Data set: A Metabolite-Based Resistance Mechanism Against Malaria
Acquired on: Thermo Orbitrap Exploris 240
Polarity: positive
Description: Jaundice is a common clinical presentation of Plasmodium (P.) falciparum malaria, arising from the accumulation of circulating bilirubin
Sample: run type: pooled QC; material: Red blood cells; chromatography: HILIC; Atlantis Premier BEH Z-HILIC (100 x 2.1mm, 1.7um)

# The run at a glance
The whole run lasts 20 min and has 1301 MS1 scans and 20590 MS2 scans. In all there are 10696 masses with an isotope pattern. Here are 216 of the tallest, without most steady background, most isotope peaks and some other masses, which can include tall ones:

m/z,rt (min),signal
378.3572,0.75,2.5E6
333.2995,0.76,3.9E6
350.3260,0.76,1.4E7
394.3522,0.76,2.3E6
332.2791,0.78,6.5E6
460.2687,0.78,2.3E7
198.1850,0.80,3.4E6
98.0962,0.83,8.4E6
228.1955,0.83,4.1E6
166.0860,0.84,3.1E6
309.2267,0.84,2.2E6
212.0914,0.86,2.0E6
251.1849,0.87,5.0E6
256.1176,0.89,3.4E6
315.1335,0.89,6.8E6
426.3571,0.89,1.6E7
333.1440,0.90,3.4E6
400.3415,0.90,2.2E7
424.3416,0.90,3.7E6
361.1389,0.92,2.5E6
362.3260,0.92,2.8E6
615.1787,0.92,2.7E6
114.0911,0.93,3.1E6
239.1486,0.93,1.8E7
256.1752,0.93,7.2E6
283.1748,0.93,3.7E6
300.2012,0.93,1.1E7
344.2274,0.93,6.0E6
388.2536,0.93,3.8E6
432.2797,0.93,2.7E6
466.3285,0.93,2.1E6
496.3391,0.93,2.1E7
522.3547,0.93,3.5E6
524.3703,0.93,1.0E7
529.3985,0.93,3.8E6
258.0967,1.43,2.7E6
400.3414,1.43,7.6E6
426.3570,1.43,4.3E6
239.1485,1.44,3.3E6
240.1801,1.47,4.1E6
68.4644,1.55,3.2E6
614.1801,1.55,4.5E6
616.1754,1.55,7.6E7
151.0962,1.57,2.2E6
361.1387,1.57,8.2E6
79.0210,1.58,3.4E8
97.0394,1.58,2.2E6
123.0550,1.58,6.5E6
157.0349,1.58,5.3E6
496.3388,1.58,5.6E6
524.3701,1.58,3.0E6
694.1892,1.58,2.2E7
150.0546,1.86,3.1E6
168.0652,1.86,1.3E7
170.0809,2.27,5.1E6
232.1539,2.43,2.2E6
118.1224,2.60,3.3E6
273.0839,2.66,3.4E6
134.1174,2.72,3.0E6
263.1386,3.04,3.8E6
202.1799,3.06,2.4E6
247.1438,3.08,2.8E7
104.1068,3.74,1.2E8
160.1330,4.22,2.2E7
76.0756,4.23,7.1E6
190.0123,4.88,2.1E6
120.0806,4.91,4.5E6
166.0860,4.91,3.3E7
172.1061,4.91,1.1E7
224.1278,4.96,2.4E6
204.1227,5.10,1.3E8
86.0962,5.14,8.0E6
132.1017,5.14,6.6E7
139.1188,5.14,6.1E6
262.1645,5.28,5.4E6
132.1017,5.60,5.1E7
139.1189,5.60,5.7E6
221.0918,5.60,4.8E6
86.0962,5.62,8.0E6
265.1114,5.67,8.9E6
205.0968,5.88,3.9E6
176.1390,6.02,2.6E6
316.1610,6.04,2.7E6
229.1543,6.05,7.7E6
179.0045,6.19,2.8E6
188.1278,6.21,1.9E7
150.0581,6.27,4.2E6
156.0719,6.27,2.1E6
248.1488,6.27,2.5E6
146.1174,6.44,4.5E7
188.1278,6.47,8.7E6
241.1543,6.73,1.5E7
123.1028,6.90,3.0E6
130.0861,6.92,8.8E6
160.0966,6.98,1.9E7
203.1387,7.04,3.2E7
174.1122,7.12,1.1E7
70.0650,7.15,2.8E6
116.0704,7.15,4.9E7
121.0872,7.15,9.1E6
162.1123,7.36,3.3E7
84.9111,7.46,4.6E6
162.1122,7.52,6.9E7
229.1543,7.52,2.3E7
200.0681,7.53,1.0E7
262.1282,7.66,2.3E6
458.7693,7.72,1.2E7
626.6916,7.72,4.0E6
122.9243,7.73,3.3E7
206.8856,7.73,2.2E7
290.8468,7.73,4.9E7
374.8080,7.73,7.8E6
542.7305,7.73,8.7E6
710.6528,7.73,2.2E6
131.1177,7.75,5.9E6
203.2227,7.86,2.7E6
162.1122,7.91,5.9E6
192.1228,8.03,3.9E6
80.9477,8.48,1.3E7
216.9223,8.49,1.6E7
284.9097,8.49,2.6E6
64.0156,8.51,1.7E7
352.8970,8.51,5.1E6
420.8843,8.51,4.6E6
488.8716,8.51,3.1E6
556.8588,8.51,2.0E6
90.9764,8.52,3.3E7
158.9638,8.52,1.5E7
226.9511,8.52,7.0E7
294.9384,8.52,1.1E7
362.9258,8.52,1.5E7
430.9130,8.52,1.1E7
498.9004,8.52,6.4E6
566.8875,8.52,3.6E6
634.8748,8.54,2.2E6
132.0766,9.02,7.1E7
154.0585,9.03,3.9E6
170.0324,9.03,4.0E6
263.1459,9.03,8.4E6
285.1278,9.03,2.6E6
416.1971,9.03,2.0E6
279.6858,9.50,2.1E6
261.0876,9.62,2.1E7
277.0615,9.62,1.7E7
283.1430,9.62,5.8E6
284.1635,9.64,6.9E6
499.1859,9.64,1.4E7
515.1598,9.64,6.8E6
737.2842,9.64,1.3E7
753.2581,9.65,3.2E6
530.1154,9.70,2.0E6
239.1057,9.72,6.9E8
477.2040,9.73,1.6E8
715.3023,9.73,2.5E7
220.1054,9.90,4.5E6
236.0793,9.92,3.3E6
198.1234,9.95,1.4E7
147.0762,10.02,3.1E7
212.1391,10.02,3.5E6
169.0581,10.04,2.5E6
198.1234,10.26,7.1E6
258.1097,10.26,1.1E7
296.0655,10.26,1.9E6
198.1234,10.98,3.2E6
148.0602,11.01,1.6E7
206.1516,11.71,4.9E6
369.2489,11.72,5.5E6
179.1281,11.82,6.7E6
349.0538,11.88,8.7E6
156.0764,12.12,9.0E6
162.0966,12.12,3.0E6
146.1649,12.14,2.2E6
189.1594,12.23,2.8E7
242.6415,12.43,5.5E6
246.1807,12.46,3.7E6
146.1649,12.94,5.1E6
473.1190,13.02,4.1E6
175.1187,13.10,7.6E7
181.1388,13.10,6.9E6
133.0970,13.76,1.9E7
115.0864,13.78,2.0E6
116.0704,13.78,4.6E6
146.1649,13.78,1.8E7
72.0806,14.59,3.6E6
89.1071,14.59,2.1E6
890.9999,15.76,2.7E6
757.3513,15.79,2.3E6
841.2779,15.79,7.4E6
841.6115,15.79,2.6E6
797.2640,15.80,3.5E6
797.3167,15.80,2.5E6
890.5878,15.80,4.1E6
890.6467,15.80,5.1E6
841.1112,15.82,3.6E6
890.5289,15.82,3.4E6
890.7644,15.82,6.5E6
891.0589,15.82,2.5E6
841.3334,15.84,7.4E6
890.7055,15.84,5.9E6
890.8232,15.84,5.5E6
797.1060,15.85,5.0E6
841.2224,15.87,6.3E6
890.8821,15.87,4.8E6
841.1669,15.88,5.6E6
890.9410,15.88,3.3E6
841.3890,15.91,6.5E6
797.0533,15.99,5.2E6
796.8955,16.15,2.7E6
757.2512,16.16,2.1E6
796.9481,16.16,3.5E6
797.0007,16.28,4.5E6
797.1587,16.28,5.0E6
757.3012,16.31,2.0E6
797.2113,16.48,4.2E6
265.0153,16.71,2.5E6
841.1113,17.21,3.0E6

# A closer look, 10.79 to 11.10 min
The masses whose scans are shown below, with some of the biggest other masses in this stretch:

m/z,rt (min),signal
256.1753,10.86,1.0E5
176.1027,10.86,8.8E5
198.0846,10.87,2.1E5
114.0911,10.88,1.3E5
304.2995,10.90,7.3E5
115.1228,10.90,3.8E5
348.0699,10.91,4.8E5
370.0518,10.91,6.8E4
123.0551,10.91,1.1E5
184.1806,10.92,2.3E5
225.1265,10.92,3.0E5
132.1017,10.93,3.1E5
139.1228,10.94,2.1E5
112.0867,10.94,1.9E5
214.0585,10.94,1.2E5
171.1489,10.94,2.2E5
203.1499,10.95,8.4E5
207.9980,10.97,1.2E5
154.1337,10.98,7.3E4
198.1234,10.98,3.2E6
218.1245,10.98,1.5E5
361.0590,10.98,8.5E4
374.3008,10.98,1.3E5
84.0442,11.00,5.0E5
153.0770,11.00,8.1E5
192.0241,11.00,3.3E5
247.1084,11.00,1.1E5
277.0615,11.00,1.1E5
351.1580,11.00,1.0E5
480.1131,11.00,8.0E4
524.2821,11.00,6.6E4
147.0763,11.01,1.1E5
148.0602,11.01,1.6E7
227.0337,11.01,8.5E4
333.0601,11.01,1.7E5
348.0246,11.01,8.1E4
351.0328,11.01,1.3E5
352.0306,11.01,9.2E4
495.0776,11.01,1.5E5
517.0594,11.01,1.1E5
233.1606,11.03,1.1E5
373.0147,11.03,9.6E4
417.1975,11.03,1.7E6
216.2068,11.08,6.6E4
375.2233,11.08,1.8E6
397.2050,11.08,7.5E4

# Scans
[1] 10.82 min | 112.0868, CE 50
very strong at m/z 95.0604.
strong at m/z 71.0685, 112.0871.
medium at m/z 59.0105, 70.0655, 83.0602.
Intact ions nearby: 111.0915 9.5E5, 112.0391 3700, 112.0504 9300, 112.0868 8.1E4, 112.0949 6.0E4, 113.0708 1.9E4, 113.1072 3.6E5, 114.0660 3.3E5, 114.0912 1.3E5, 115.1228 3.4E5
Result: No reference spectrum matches. Ranked ion formulas (unconfirmed): C5H10N3+ 0.90. The first would be C5H9N3 as [M+H]+. If C5H10N3+: assigned product ions: 95.0604 C5H7N2+, 83.0602 C4H7N2+, 70.0655 C4H8N+. Neutral losses: NH3 to 95.0604. The spectrum may be mixed.

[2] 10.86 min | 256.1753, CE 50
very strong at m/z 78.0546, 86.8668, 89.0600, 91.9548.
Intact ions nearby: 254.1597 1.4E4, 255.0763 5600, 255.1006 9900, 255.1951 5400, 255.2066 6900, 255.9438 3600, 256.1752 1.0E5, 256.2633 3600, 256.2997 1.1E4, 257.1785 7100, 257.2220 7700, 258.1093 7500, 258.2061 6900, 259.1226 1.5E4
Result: Ion formula C10H26NO6+; adduct and structure open. This ion alone may not settle the call.
Peak formulas, by exact mass: 89.0600: C4H9O2+

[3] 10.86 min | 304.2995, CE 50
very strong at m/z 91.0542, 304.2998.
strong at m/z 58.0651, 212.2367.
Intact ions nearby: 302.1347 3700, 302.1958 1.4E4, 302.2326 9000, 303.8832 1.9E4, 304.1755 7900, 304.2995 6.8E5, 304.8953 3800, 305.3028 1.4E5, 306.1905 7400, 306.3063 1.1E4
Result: Benzododecinium, CCCCCCCCCCCC[N+](C)(C)Cc1ccccc1 or a close isomer (C21H38N, [M]+). Class: Benzene and substituted derivatives.
Peak formulas, by exact mass: 304.2998: C21H38N+ precursor; 212.2367: C14H30N+ (loss of C7H8); 91.0542: C7H7+; 58.0651: C3H8N+

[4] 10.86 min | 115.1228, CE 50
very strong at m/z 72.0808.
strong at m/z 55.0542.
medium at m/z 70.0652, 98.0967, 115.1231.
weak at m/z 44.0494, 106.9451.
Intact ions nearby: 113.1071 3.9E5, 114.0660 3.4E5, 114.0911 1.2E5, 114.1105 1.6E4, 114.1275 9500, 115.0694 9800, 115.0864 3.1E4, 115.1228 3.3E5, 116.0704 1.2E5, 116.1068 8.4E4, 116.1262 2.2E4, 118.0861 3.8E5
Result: Ion C6H15N2+, likely [M+H]+ of C6H14N2; structure open.
Peak formulas, by exact mass: 115.1231: C6H15N2+ precursor; 98.0967: C6H12N+ (loss of NH3); 72.0808: C4H10N+ (loss of C2H5N); 70.0652: C4H8N+ (loss of C2H7N); 55.0542: C4H7+ (loss of C2H8N2)
Chance of each structure for C6H14N2 [M+H]+: 2,4,5-trimethylimidazolidine, CC1NC(C)C(C)N1, p=0.05; 2-methyl-1,3-diazepane, CC1NCCCCN1, p=0.04; N'-ethenylbutane-1,4-diamine, C=CNCCCCN, p=0.04; 2-(aziridin-1-yl)-2-methylpropan-1-amine, CC(C)(CN)N1CC1, p=0.03; other, p=0.84

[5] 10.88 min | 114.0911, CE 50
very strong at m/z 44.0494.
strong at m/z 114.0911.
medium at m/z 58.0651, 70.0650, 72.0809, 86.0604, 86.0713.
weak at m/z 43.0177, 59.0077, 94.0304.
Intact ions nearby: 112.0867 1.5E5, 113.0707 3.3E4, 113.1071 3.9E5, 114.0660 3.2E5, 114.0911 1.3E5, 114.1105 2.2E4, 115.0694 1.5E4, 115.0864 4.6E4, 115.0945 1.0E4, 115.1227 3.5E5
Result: Ion formula C6H12NO+; adduct and structure open.
Peak formulas, by exact mass: 114.0911: C6H12NO+ precursor; 86.0604: C4H8NO+ (loss of C2H4); 72.0809: C4H10N+ (loss of C2H2O); 70.0650: C4H8N+ (loss of C2H4O); 58.0651: C3H8N+ (loss of C3H4O); 44.0494: C2H6N+ (loss of C4H6O); 43.0177: C2H3O+ (loss of C4H9N)

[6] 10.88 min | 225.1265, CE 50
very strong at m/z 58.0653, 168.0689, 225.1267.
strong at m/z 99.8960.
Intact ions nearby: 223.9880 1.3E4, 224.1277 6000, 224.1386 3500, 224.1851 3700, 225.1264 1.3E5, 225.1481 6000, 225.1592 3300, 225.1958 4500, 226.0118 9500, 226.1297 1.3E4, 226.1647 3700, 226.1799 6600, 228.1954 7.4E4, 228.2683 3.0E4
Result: Ion formula C8H21N2O3S+; adduct and structure open.
Peak formulas, by exact mass: 225.1267: C8H21N2O3S+ precursor; 168.0689: C5H14NO3S+ (loss of C3H7N); 58.0653: C3H8N+

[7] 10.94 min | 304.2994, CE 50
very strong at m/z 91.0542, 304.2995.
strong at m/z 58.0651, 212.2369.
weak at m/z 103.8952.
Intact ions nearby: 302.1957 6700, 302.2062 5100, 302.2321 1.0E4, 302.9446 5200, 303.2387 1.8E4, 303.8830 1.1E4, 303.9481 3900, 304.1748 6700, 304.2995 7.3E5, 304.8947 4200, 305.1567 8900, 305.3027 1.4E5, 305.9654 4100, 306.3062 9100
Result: Benzododecinium, CCCCCCCCCCCC[N+](C)(C)Cc1ccccc1 or a close isomer (C21H38N, [M]+). Class: Benzene and substituted derivatives.
Peak formulas, by exact mass: 304.2995: C21H38N+ precursor; 212.2369: C14H30N+ (loss of C7H8); 91.0542: C7H7+; 58.0651: C3H8N+

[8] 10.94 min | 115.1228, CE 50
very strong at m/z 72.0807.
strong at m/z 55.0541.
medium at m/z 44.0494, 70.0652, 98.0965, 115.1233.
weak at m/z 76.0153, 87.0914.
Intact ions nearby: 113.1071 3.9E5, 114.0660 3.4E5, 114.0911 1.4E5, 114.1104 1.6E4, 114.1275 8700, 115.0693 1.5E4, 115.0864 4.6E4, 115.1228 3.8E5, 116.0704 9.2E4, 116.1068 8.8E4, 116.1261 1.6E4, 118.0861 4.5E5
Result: Ion C6H15N2+, likely [M+H]+ of C6H14N2; structure open.
Peak formulas, by exact mass: 115.1233: C6H15N2+ precursor; 98.0965: C6H12N+ (loss of NH3); 72.0807: C4H10N+ (loss of C2H5N); 70.0652: C4H8N+ (loss of C2H7N); 55.0541: C4H7+ (loss of C2H8N2); 44.0494: C2H6N+ (loss of C4H9N)
Chance of each structure for C6H14N2 [M+H]+: 2,4,5-trimethylimidazolidine, CC1NC(C)C(C)N1, p=0.05; 2-methyl-1,3-diazepane, CC1NCCCCN1, p=0.04; N'-ethenylbutane-1,4-diamine, C=CNCCCCN, p=0.04; 2-(aziridin-1-yl)-2-methylpropan-1-amine, CC(C)(CN)N1CC1, p=0.03; other, p=0.84

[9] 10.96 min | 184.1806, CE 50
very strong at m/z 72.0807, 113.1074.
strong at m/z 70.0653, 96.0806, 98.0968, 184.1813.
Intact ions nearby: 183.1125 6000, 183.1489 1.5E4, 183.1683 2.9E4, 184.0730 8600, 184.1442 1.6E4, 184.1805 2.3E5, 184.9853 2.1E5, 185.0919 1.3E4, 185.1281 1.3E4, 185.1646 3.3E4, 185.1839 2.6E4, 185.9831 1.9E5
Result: Ion C10H22N3+, likely [M+H]+ of C10H21N3; structure open.
Peak formulas, by exact mass: 184.1813: C10H22N3+ precursor; 113.1074: C6H13N2+ (loss of C4H9N); 98.0968: C6H12N+ (loss of C4H10N2); 96.0806: C6H10N+ (loss of C4H12N2); 72.0807: C4H10N+; 70.0653: C4H8N+
Chance of each structure for C10H21N3 [M+H]+: N'-(3,4,5,6-tetrahydro-2H-azepin-7-yl)butane-1,4-diamine, NCCCCNC1=NCCCCC1, p=0.18; other, p=0.82

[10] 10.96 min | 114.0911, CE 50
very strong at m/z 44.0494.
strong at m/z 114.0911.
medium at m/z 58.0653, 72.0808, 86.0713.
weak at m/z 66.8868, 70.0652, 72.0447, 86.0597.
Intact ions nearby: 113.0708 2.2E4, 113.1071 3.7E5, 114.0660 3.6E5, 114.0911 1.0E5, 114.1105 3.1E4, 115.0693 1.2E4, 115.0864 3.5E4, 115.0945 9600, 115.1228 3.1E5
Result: Ion formula C6H12NO+; adduct and structure open.
Peak formulas, by exact mass: 114.0911: C6H12NO+ precursor; 86.0597: C4H8NO+ (loss of C2H4); 72.0808: C4H10N+ (loss of C2H2O); 70.0652: C4H8N+ (loss of C2H4O); 58.0653: C3H8N+ (loss of C3H4O); 44.0494: C2H6N+ (loss of C4H6O)

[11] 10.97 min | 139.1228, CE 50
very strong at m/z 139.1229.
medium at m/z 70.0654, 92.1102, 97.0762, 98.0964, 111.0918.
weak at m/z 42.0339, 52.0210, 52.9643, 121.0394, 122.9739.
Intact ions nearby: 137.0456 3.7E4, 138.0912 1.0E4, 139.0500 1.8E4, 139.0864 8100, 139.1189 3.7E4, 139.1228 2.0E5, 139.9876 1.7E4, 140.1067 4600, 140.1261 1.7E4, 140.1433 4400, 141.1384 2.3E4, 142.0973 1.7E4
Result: Ion formula C8H15N2+; adduct and structure open.
Peak formulas, by exact mass: 139.1229: C8H15N2+ precursor; 111.0918: C6H11N2+ (loss of C2H4); 98.0964: C6H12N+ (loss of C2H3N); 97.0762: C5H9N2+ (loss of C3H6); 70.0654: C4H8N+ (loss of C4H7N); 42.0339: C2H4N+ (loss of C6H11N)

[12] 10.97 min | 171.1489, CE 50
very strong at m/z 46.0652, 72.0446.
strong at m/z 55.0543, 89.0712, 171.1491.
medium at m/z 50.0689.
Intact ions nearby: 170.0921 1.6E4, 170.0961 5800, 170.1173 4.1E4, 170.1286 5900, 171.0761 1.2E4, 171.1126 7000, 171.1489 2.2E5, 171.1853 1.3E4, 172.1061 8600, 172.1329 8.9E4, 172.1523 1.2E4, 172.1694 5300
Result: Ion C9H19N2O+, likely [M+H]+ of C9H18N2O; structure open. Class: Organic carbonic acids and derivatives.
Peak formulas, by exact mass: 171.1491: C9H19N2O+ precursor; 89.0712: C3H9N2O+ (loss of C6H10); 72.0446: C3H6NO+ (loss of C6H13N); 55.0543: C4H7+; 46.0652: C2H8N+
Chance of each structure for C9H18N2O [M+H]+: 3-Cyclohexyl-1,1-dimethylurea, CN(C)C(=O)NC1CCCCC1, p=0.31; other, p=0.69

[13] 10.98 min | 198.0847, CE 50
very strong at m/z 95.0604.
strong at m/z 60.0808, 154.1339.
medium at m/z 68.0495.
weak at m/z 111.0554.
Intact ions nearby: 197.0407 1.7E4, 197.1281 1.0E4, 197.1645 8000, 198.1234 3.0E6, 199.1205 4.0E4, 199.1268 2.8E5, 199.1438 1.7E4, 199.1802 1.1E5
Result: Ion formula C6H13N3NaO3+; adduct and structure open. This ion alone may not settle the call.
Peak formulas, by exact mass: 95.0604: C5H7N2+; 68.0495: C4H6N+; 60.0808: C3H10N+

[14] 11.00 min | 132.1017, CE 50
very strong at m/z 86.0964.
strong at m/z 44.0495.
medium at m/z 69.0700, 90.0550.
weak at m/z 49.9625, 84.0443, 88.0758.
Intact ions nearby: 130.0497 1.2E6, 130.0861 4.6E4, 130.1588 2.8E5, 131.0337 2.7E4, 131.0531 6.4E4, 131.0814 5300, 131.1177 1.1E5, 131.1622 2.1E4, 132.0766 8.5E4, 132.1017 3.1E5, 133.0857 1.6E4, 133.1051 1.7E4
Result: Likely Leucine, CC(C)CC(N)C(=O)O or a close isomer (C6H13NO2, [M+H]+). Class: Carboxylic acids and derivatives.
Peak formulas, by exact mass: 90.0550: C3H8NO2+ (loss of C3H6); 88.0758: C4H10NO+ (loss of C2H4O); 86.0964: C5H12N+ (loss of CH2O2); 84.0443: C4H6NO+; 69.0700: C5H9+ (loss of CH5NO2); 44.0495: C2H6N+ (loss of C4H8O2)

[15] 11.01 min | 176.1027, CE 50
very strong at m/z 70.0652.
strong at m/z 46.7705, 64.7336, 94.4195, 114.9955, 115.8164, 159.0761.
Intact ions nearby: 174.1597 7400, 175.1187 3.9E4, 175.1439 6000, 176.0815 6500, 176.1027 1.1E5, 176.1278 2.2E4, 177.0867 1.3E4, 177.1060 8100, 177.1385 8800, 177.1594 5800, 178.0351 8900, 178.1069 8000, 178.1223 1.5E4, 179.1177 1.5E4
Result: Ion formula C6H14N3O3+; adduct and structure open.
Peak formulas, by exact mass: 159.0761: C6H11N2O3+ (loss of NH3); 70.0652: C4H8N+
Chance of each structure for C6H13N3O3 [M+H]+: Citrulline, NC(=O)NCCCC(N)C(=O)O, p=0.15; other, p=0.85

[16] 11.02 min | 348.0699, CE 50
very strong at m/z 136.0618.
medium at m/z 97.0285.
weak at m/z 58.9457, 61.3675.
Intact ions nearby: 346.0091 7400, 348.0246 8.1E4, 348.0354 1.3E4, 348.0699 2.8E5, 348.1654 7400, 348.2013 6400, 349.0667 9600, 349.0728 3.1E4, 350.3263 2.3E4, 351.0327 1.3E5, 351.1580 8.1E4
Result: Tentatively adenosine 5'-monophosphate, Nc1ncnc2c1ncn2C1OC(COP(=O)(O)O)C(O)C1O or a related isomer (C10H14N5O7P, [M+H]+).
Peak formulas, by exact mass: 136.0618: C5H6N5+; 97.0285: C5H5O2+
Chance of each structure for C10H14N5O7P [M+H]+: adenosine 5'-monophosphate, Nc1ncnc2c1ncn2C1OC(COP(=O)(O)O)C(O)C1O, p=0.48; 2'-Adenylic acid, Nc1ncnc2c1ncn2C1OC(CO)C(O)C1OP(=O)(O)O, p=0.13; 3'-AMP, Nc1ncnc2c1ncn2C1OC(CO)C(OP(=O)(O)O)C1O, p=0.04; Alpha-adenosine monophosphate, Nc1ncnc2ncn(C3OC(COP(=O)(O)O)C(O)C3O)c12, p=0.03; other, p=0.32

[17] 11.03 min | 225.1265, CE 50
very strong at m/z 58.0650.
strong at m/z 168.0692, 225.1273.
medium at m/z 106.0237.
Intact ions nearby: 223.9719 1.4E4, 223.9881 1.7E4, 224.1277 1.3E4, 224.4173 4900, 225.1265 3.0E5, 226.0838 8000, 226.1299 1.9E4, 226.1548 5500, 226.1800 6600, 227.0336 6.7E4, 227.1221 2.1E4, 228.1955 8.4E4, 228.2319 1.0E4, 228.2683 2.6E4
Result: Ion C8H21N2O3S+, likely [M+H]+ of C8H20N2O3S; structure open.
Peak formulas, by exact mass: 225.1273: C8H21N2O3S+ precursor; 168.0692: C5H14NO3S+ (loss of C3H7N); 58.0650: C3H8N+

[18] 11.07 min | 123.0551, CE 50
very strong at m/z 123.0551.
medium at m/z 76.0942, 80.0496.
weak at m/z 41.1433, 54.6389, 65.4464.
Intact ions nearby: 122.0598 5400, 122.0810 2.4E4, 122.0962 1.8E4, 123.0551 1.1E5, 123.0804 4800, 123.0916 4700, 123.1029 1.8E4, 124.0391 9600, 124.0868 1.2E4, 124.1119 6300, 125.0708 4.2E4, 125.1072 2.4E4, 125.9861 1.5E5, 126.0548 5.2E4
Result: Ion formula C6H7N2O+; adduct and structure open. This scan alone may not settle the call.

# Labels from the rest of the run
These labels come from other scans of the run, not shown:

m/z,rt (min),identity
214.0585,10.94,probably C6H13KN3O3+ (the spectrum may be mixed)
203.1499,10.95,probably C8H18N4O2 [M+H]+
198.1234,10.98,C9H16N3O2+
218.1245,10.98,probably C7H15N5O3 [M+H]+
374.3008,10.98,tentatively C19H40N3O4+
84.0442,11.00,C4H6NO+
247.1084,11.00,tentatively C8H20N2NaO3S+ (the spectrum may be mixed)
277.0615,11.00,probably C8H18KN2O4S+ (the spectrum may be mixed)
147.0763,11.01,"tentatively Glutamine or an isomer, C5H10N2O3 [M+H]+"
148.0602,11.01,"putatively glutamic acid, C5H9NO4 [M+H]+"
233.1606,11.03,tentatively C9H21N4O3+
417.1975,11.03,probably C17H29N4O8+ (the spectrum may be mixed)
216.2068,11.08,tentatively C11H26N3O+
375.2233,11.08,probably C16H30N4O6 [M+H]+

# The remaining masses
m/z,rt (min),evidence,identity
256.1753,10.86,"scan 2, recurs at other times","probably C10H26NO6+ (perhaps background, or a peak's tail)"
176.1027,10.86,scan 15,C6H14N3O3+
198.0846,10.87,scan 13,probably C6H13N3NaO3+
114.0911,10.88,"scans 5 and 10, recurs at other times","C6H12NO+ (perhaps background, or a peak's tail)"
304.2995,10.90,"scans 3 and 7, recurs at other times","Benzododecinium or an isomer, C21H38N [M]+, usually a lab contaminant (perhaps background, or a peak's tail)"
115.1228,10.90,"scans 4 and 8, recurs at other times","probably C6H14N2 [M+H]+ (perhaps background, or a peak's tail)"
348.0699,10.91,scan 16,"tentatively adenosine 5'-monophosphate or an isomer, C10H14N5O7P [M+H]+"
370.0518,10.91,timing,probably [M+Na]+ of the molecule that gives 348.0699 (tentatively adenosine 5'-monophosphate or an isomer)
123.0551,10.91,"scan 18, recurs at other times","probably C6H7N2O+ (perhaps background, or a peak's tail)"
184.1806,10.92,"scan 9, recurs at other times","probably C10H21N3 [M+H]+ (perhaps background, or a peak's tail)"
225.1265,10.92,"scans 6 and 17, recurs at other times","probably C8H20N2O3S [M+H]+ (perhaps background, or a peak's tail)"
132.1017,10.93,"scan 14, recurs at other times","likely Leucine or an isomer, C6H13NO2 [M+H]+ (perhaps background, or a peak's tail)"
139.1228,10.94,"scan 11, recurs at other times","C8H15N2+ (perhaps background, or a peak's tail)"
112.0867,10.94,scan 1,unassigned
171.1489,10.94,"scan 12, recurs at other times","probably C9H18N2O [M+H]+ (perhaps background, or a peak's tail)"
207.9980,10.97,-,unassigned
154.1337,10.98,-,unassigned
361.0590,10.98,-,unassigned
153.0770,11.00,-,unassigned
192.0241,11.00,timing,probably [M+2Na-H]+ of the molecule that gives 148.0602 (putatively glutamic acid)
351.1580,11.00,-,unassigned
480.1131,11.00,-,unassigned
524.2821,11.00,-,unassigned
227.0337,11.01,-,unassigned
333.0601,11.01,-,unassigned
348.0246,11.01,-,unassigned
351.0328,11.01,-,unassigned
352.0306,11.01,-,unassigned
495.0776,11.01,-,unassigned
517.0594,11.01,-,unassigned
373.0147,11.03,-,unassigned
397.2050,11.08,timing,probably [M+Na]+ of the molecule that gives 375.2233 (C16H30N4O6)

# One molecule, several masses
- At 10.91 min, 2 masses probably come from one molecule, tentatively adenosine 5'-monophosphate or an isomer (C10H14N5O7P): 348.0699 [M+H]+ and 370.0518 [M+Na]+.
- At 11.01 min, 2 masses probably come from one molecule, putatively glutamic acid (C5H9NO4): 148.0602 [M+H]+ and 192.0241 [M+2Na-H]+.
- At 11.08 min, 2 masses probably come from one molecule, C16H30N4O6: 375.2233 [M+H]+ and 397.2050 [M+Na]+.